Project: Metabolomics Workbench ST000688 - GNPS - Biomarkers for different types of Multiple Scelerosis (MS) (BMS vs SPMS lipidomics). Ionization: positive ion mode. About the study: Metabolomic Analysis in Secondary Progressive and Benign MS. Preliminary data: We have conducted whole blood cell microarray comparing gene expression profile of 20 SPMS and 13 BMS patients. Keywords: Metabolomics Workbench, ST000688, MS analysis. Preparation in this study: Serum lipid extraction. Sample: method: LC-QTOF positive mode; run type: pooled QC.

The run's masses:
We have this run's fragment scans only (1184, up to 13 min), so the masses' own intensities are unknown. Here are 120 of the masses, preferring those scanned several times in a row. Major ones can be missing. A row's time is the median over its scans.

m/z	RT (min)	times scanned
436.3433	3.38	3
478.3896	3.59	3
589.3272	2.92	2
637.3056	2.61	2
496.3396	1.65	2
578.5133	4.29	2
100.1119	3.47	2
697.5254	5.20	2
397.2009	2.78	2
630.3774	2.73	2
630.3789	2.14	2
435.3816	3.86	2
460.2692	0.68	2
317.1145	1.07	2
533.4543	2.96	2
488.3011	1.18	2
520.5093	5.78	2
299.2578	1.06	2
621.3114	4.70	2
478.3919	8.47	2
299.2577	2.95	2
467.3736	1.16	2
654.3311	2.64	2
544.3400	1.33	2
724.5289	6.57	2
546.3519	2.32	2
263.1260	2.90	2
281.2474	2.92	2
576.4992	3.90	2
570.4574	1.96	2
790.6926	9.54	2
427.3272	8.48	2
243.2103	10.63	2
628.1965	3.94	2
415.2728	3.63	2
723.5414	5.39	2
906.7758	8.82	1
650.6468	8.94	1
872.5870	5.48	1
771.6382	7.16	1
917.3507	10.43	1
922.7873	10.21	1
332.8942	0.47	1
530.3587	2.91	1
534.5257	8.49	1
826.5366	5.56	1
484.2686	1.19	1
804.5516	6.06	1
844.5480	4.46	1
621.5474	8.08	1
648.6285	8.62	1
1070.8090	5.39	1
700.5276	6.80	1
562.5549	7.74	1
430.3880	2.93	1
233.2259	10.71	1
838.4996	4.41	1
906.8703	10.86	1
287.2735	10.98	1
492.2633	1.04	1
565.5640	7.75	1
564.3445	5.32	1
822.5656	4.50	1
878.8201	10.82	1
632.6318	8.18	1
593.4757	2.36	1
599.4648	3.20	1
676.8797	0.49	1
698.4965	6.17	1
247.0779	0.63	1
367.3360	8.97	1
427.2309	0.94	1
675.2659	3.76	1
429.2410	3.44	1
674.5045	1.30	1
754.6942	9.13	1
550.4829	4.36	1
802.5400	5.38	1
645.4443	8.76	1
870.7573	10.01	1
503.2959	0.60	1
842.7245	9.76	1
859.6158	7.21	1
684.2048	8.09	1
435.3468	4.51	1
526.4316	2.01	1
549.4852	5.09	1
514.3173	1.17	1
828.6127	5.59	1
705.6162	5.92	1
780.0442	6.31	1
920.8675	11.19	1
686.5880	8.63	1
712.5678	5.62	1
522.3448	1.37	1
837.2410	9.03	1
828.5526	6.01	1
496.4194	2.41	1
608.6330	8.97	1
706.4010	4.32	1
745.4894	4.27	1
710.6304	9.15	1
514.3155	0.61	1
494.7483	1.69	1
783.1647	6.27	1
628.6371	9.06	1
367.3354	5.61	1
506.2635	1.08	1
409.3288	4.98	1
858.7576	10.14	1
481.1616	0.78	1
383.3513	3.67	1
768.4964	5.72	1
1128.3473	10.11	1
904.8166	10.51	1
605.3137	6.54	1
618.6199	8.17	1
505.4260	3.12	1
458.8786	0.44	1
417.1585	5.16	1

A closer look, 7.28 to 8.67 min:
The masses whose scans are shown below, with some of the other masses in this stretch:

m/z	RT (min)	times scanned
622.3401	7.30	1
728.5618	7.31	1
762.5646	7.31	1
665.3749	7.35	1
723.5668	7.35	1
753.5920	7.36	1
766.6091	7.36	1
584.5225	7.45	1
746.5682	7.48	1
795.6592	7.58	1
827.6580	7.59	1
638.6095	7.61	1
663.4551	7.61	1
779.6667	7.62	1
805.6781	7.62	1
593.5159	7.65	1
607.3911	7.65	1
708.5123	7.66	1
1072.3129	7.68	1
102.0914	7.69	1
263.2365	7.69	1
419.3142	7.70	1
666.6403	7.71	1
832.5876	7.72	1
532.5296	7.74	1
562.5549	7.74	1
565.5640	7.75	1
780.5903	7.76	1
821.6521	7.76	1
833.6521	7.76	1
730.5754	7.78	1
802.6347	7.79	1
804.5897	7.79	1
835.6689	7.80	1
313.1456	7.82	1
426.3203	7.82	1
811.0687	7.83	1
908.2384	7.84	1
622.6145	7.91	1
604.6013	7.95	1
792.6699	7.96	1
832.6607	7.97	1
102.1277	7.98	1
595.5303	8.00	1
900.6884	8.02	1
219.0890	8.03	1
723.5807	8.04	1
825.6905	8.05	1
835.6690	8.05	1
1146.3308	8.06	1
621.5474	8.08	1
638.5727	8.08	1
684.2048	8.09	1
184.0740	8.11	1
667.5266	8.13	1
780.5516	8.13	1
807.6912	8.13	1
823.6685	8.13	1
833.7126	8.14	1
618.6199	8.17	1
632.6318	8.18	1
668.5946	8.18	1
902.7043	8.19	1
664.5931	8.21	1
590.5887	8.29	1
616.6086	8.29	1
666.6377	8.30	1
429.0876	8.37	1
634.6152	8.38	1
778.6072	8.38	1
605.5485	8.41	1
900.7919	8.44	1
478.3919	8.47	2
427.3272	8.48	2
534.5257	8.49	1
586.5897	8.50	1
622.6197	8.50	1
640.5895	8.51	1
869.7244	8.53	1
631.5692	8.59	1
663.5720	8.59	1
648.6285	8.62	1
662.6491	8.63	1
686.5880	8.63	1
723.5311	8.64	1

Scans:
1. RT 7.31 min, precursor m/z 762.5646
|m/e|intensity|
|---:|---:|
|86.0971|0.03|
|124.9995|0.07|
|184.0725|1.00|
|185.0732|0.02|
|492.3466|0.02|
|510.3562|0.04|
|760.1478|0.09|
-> Tentatively the lipid PC 33:1;O (C41H81NO9P, [M]+).
Peak formulas, by exact mass: 124.9995 C2H6O4P+; 184.0725 C5H15NO4P+

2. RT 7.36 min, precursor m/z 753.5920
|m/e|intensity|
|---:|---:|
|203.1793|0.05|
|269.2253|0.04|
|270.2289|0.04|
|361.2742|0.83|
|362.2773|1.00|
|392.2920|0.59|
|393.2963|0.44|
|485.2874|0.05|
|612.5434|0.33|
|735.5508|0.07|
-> Formula candidates: C43H82N2O6P+ 0.12.

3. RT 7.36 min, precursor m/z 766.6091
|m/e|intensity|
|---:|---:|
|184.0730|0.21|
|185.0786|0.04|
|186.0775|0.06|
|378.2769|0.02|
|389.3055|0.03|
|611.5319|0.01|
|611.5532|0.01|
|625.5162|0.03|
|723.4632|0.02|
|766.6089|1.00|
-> Ion formula probably C43H86NNaO6P+. Another ion of the same compound would help confirm this.
Peak formulas, by exact mass: 389.3055 C25H41O3+; 766.6089 C43H86NNaO6P+ precursor

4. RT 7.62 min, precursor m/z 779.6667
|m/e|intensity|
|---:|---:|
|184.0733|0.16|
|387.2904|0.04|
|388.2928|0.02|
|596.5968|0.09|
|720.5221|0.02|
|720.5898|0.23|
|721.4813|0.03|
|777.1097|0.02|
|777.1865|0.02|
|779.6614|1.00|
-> Mass differences fit C3H9N to 720.5898.

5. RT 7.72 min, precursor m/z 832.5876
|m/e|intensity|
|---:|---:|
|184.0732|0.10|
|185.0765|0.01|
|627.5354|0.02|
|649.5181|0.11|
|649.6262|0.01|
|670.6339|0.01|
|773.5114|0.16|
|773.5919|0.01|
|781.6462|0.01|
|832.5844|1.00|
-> Tentatively the lipid PC 40:7 (C48H82NO8P, [M+H]+). A better scan would help confirm this.
Peak formulas, by exact mass: 184.0732 C5H15NO4P+; 773.5114 C45H74O8P+ (C3H9N lost); 832.5844 C48H83NO8P+ precursor

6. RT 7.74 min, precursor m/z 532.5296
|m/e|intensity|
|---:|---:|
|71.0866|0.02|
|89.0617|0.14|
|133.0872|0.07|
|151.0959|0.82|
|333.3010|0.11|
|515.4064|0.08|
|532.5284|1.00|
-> C32H70NO4+; most likely C32H66O4 as [M+NH4]+. No structure assigned.
Structure candidates for C32H66O4 [M+NH4]+, most likely first: 2-[2-(2-hexacosoxyethoxy)ethoxy]ethanol, CCCCCCCCCCCCCCCCCCCCCCCCCCOCCOCCOCCO (37%); 1-[2-[2-(2-tridecoxyethoxy)ethoxy]ethoxy]tridecane, CCCCCCCCCCCCCOCCOCCOCCOCCCCCCCCCCCCC (12%); other (51%)
Peak formulas, by exact mass: 151.0959 C6H15O4+; 333.3010 C19H41O4+ (C13H29N lost); 532.5284 C32H70NO4+ precursor

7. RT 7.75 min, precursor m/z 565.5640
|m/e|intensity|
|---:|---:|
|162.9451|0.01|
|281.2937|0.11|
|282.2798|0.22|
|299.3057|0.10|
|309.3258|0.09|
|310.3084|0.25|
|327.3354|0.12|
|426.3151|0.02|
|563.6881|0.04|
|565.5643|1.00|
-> [M+H]+ of C36H72N2O2; probably N-[2-(hexadecanoylamino)ethyl]octadecanamide, CCCCCCCCCCCCCCCCCC(=O)NCCNC(=O)CCCCCCCCCCCCCCC or a near isomer. Class: Fatty Acyls.
Peak formulas, by exact mass: 281.2937 C18H37N2+; 282.2798 C18H36NO+; 299.3057 C18H39N2O+; 309.3258 C20H41N2+; 310.3084 C20H40NO+; 327.3354 C20H43N2O+; 565.5643 C36H73N2O2+ precursor

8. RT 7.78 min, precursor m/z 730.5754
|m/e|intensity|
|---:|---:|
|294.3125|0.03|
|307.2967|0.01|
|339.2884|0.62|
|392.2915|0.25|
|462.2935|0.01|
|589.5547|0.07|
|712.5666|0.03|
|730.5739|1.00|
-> Tentatively the lipid PE O-36:2 (C41H80NO7P, [M+H]+).
Peak formulas, by exact mass: 294.3125 C20H40N+; 339.2884 C21H39O3+; 589.5547 C39H73O3+ (C2H8NO4P lost); 712.5666 C41H79NO6P+ (H2O lost); 730.5739 C41H81NO7P+ precursor

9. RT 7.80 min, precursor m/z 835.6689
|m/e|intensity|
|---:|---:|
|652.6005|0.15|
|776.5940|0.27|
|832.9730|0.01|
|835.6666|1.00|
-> Probably SM 42:2;O2, C47H93N2O6P, as [M+Na]+.
Peak formulas, by exact mass: 776.5940 C44H84NNaO6P+ (C3H9N lost); 835.6666 C47H93N2NaO6P+ precursor

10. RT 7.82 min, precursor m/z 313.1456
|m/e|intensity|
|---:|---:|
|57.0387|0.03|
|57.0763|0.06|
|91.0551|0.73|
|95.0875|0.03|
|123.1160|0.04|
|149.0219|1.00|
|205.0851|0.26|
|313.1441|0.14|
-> [M+H]+ of C19H20O4; probably Benzyl butyl phthalate, CCCCOC(=O)c1ccccc1C(=O)OCc1ccccc1 or a near isomer. Class: Benzene and substituted derivatives.
Structure candidates for C19H20O4 [M+H]+, most likely first: Benzyl butyl phthalate, CCCCOC(=O)c1ccccc1C(=O)OCc1ccccc1 (45%); other (55%)
Peak formulas, by exact mass: 91.0551 C7H7+; 149.0219 C8H5O3+ (C11H16O lost); 205.0851 C12H13O3+ (C7H8O lost); 313.1441 C19H21O4+ precursor

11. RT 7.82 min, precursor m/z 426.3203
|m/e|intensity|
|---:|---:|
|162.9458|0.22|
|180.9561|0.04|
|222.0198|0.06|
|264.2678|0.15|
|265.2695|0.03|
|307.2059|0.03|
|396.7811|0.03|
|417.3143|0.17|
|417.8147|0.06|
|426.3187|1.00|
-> Mass differences fit C6H10O5 to 264.2678.

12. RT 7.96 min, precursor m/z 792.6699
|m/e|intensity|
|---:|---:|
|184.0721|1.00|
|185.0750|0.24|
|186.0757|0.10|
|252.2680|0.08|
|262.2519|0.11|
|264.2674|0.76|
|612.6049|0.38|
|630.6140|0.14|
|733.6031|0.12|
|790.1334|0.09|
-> Mass differences fit C6H10O5 to 630.6140, C6H12O6 to 612.6049.

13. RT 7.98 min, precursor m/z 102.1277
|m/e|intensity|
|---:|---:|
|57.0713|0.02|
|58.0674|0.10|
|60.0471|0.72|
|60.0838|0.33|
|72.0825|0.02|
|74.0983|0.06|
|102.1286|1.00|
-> Ion formula probably C6H16N+.

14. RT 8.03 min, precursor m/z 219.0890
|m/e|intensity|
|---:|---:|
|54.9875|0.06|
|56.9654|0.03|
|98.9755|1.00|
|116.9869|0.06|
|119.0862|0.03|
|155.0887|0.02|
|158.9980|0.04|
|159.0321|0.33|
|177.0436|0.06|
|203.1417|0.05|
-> Likely metal adduct ion.

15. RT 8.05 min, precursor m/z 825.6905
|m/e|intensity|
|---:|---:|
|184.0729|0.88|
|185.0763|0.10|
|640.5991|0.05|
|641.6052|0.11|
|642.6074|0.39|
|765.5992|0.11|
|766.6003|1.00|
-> Probably SM 41:0;O2, C46H95N2O6P, as [M+Na]+.
Peak formulas, by exact mass: 766.6003 C43H86NNaO6P+ (C3H9N lost)

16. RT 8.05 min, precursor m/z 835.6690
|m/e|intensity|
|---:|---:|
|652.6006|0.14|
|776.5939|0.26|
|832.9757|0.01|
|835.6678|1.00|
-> Probably SM 42:2;O2, C47H93N2O6P, as [M+Na]+.
Peak formulas, by exact mass: 776.5939 C44H84NNaO6P+ (C3H9N lost); 835.6678 C47H93N2NaO6P+ precursor

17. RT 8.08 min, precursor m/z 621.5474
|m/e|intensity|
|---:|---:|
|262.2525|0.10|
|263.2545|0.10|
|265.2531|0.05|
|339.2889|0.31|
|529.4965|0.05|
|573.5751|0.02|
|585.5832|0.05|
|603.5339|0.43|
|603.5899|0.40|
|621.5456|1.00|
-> Ion formula probably C39H73O5+.
Peak formulas, by exact mass: 265.2531 C18H33O+; 339.2889 C21H39O3+; 529.4965 C36H65O2+ (C3H8O3 lost); 603.5339 C39H71O4+ (H2O lost); 621.5456 C39H73O5+ precursor

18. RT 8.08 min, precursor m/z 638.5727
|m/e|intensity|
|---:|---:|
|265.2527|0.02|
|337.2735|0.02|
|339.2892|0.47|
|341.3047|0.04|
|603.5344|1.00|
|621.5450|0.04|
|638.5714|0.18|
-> diacylglycerol; DG 18:1_18:1; C39H72O5; [M+NH4]+. Double-bond positions are not determined.
Peak formulas, by exact mass: 339.2892 C21H39O3+; 603.5344 C39H71O4+ (H2O + NH3 lost); 621.5450 C39H73O5+ (NH3 lost); 638.5714 C39H76NO5+ precursor

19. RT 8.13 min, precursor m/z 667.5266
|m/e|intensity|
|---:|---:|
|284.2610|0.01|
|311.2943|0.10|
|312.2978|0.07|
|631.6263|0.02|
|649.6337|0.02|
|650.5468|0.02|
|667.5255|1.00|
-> Ion formula probably C41H72NaO5+. A better scan would help confirm this.

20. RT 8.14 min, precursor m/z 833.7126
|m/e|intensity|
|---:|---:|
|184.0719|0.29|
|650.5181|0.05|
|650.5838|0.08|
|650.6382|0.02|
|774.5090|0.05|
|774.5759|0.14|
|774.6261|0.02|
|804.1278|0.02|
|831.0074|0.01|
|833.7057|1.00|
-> C47H98N2O7P+; most likely C47H97N2O7P as [M+H]+. No structure assigned.
Peak formulas, by exact mass: 184.0719 C5H15NO4P+; 650.5838 C37H81NO5P+ (C10H17NO2 lost); 833.7057 C47H98N2O7P+ precursor

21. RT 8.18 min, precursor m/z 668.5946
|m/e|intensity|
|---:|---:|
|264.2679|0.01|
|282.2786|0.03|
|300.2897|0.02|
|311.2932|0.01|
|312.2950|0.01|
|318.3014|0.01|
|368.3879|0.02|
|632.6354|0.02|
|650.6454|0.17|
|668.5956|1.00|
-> Ion formula C42H79NNaO3+; adduct and structure open. Another ion of the same compound would help confirm this.

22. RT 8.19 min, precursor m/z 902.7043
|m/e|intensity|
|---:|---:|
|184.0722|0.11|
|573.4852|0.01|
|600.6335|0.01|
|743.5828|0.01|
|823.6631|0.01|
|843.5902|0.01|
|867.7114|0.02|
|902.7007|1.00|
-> Tentatively the lipid PC O-46:7 (C54H96NO7P, [M+H]+). A better scan would help confirm this.
Peak formulas, by exact mass: 184.0722 C5H15NO4P+; 573.4852 C37H65O4+; 902.7007 C54H97NO7P+ precursor

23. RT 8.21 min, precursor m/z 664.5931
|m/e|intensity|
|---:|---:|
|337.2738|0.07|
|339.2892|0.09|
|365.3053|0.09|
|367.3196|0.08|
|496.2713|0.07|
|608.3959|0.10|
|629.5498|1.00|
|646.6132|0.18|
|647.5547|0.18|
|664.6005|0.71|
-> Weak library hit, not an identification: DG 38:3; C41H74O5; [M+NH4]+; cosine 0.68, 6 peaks. Formula candidates: C41H78NO5+ 0.15. Mass differences fit H2O + NH3 to 629.5498.

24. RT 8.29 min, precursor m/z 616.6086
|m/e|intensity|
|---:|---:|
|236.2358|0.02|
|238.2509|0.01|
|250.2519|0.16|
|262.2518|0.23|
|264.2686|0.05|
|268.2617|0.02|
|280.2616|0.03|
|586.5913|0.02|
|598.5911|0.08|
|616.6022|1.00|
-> Tentatively the lipid Cer 41:2;O2 (C41H79NO3, [M+H-H2O]+).
Peak formulas, by exact mass: 236.2358 C16H30N+; 238.2509 C16H32N+; 250.2519 C17H32N+; 262.2518 C18H32N+; 264.2686 C18H34N+; 268.2617 C17H34NO+; 280.2616 C18H34NO+; 586.5913 C40H76NO+ (CH2O lost); 598.5911 C41H76NO+ (H2O lost); 616.6022 C41H78NO2+ precursor

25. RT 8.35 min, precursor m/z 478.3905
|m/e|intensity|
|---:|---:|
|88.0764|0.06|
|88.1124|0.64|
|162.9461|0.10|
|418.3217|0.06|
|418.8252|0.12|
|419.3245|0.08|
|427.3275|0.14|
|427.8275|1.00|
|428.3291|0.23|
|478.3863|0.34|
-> Ion formula probably C29H52NO4+. A better scan would help confirm this. Much of the strong signal is not assigned to this ion.

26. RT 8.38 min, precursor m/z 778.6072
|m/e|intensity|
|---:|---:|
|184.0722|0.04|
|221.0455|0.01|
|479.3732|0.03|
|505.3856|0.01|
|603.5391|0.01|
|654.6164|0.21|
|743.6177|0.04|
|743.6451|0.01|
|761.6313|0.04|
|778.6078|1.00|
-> Ion formula probably C44H86NNaO6P+. Another ion of the same compound would help confirm this.
Peak formulas, by exact mass: 654.6164 C42H81NNaO2+ (C2H5O4P lost); 778.6078 C44H86NNaO6P+ precursor

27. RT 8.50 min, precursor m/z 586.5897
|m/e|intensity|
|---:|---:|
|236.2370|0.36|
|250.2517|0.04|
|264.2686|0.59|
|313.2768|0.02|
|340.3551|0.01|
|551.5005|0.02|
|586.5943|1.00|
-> C40H76NO+; most likely C40H79NO3 as [M+H-2H2O]+. No structure assigned. Class: Sphingolipids.
Peak formulas, by exact mass: 236.2370 C16H30N+; 250.2517 C17H32N+; 264.2686 C18H34N+; 586.5943 C40H76NO+ precursor

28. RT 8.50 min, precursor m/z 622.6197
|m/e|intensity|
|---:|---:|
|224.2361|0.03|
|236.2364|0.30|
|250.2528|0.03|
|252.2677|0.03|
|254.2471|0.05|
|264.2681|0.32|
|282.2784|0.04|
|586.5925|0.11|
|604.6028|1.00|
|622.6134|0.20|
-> Tentatively the lipid Cer 40:1;O2 (C40H79NO3, [M+H]+).
Peak formulas, by exact mass: 236.2364 C16H30N+; 254.2471 C16H32NO+; 264.2681 C18H34N+; 282.2784 C18H36NO+; 586.5925 C40H76NO+ (2 H2O lost); 604.6028 C40H78NO2+ (H2O lost); 622.6134 C40H80NO3+ precursor

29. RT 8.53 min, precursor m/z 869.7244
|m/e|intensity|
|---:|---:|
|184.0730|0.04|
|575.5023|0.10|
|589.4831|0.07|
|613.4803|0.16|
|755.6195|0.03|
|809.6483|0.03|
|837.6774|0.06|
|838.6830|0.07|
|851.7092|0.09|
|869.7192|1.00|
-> Mass differences fit H2O to 851.7092, CH5N to 838.6830.

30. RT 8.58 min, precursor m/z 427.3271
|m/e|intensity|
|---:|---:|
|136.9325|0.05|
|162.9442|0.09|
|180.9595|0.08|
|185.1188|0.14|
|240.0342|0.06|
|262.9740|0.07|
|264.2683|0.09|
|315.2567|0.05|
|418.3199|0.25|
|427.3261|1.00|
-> Not annotated.

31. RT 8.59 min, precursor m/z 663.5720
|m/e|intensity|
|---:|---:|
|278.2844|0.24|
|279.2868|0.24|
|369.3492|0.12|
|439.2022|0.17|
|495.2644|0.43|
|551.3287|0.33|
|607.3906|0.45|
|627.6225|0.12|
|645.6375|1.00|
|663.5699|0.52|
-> Ion formula C45H75O3+; adduct and structure open. A better scan would help confirm this. Much of the strong signal is not assigned to this ion.

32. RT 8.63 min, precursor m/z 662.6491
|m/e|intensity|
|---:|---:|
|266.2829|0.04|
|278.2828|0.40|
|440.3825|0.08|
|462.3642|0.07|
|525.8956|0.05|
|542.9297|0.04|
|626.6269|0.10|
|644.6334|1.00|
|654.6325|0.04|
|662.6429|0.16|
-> Formula candidates: C43H84NO3+ 0.19. Mass differences fit H2O to 644.6334, 2 H2O to 626.6269.

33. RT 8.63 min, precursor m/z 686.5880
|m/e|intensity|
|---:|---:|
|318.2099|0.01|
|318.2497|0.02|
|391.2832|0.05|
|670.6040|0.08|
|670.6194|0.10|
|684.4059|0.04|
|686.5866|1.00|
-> Ion formula probably C42H81KNO3+. Another ion of the same compound would help confirm this.

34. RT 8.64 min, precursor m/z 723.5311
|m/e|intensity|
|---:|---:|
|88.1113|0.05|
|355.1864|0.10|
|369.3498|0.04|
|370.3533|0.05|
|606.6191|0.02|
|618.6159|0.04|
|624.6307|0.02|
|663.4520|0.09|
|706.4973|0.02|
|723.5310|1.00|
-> Mass differences fit NH3 to 706.4973. Low-mass fragments fit 88.1113 C5H14N+.

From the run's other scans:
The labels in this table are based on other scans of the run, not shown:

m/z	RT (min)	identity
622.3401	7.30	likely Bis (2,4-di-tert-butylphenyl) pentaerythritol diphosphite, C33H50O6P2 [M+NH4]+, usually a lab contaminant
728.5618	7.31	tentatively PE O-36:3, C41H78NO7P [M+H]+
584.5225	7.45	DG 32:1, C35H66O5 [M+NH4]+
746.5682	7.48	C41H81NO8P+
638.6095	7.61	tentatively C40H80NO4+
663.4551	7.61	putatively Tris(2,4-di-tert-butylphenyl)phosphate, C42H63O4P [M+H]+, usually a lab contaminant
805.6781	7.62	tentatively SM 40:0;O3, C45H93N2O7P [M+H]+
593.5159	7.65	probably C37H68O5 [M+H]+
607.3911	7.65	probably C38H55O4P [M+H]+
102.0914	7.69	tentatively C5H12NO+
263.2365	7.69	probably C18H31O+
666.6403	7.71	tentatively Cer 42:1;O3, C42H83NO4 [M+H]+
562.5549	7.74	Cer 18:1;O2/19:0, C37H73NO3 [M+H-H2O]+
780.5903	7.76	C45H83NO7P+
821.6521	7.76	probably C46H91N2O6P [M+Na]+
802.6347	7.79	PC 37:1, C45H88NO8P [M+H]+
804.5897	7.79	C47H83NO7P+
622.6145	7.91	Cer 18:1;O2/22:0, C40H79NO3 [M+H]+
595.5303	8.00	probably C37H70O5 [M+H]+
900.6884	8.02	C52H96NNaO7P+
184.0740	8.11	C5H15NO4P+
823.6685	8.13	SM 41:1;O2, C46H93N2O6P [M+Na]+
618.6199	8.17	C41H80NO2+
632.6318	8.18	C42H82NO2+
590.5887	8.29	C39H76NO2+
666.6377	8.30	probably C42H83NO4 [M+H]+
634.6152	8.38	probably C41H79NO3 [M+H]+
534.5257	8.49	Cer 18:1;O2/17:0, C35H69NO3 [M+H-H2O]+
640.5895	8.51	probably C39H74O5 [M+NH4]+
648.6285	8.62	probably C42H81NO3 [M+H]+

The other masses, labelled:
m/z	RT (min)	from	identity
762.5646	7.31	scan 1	tentatively PC 33:1;O, C41H81NO9P [M]+
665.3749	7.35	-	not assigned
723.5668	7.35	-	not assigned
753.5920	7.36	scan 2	not assigned
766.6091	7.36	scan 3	tentatively C43H86NNaO6P+
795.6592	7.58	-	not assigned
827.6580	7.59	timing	probably [M+Na]+ of the molecule that gives 805.6781 (tentatively SM 40:0;O3)
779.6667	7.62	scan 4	not assigned
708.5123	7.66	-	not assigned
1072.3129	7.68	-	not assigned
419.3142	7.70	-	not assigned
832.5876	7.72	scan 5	tentatively PC 40:7, C48H82NO8P [M+H]+
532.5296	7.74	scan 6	probably C32H66O4 [M+NH4]+
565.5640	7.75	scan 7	likely N-[2-(hexadecanoylamino)ethyl]octadecanamide or an isomer, C36H72N2O2 [M+H]+, usually a lab contaminant
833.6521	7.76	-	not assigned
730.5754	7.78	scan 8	tentatively PE O-36:2, C41H80NO7P [M+H]+
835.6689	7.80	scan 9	likely SM 42:2;O2, C47H93N2O6P [M+Na]+
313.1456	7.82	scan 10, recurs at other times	likely Benzyl butyl phthalate or an isomer, C19H20O4 [M+H]+, usually a lab contaminant (perhaps background, or a peak's tail)
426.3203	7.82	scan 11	not assigned
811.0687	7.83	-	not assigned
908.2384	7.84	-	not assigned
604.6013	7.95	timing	probably [M+H-H2O]+ of the molecule that gives 622.6145 (Cer 18:1;O2/22:0)
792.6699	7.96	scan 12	not assigned
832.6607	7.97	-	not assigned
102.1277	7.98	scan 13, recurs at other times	tentatively C6H16N+ (perhaps background, or a peak's tail)
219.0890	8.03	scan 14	probably a metal adduct ion
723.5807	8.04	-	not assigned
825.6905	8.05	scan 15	likely SM 41:0;O2, C46H95N2O6P [M+Na]+
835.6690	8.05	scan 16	likely SM 42:2;O2, C47H93N2O6P [M+Na]+
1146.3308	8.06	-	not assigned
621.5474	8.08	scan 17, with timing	probably [M+H]+ of the molecule that gives 638.5727 (DG 18:1_18:1)
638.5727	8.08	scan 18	DG 18:1_18:1, C39H72O5 [M+NH4]+
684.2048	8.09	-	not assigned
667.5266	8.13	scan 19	tentatively C41H72NaO5+
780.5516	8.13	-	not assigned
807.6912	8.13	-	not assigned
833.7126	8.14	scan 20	probably C47H97N2O7P [M+H]+
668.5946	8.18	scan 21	probably C42H79NNaO3+
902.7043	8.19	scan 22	tentatively PC O-46:7, C54H96NO7P [M+H]+
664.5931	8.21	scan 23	not assigned
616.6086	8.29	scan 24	tentatively Cer 41:2;O2, C41H79NO3 [M+H-H2O]+
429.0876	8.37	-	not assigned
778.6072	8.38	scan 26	tentatively C44H86NNaO6P+
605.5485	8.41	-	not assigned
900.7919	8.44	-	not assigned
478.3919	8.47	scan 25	tentatively C29H52NO4+ (the spectrum may be mixed)
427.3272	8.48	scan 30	not assigned
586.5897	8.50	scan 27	probably C40H79NO3 [M+H-2H2O]+
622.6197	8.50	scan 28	tentatively Cer 40:1;O2, C40H79NO3 [M+H]+
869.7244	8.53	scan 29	not assigned
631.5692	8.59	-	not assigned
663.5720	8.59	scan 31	probably C45H75O3+ (the spectrum may be mixed)
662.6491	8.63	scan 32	not assigned
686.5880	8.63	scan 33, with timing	probably [M+K]+ of the molecule that gives 648.6285 (C42H81NO3)
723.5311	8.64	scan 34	not assigned

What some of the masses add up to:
- At 7.62 min, 2 masses probably come from one molecule, tentatively SM 40:0;O3 (C45H93N2O7P): 805.6781 [M+H]+ and 827.6580 [M+Na]+.
- At 7.91 min, 2 masses probably come from one molecule, Cer 18:1;O2/22:0 (C40H79NO3): 622.6145 [M+H]+ and 604.6013 [M+H-H2O]+.
- At 8.08 min, 2 masses probably come from one molecule, DG 18:1_18:1 (C39H72O5): 638.5727 [M+NH4]+ and 621.5474 [M+H]+.
- At 8.62 min, 2 masses probably come from one molecule, C42H81NO3: 648.6285 [M+H]+ and 686.5880 [M+K]+.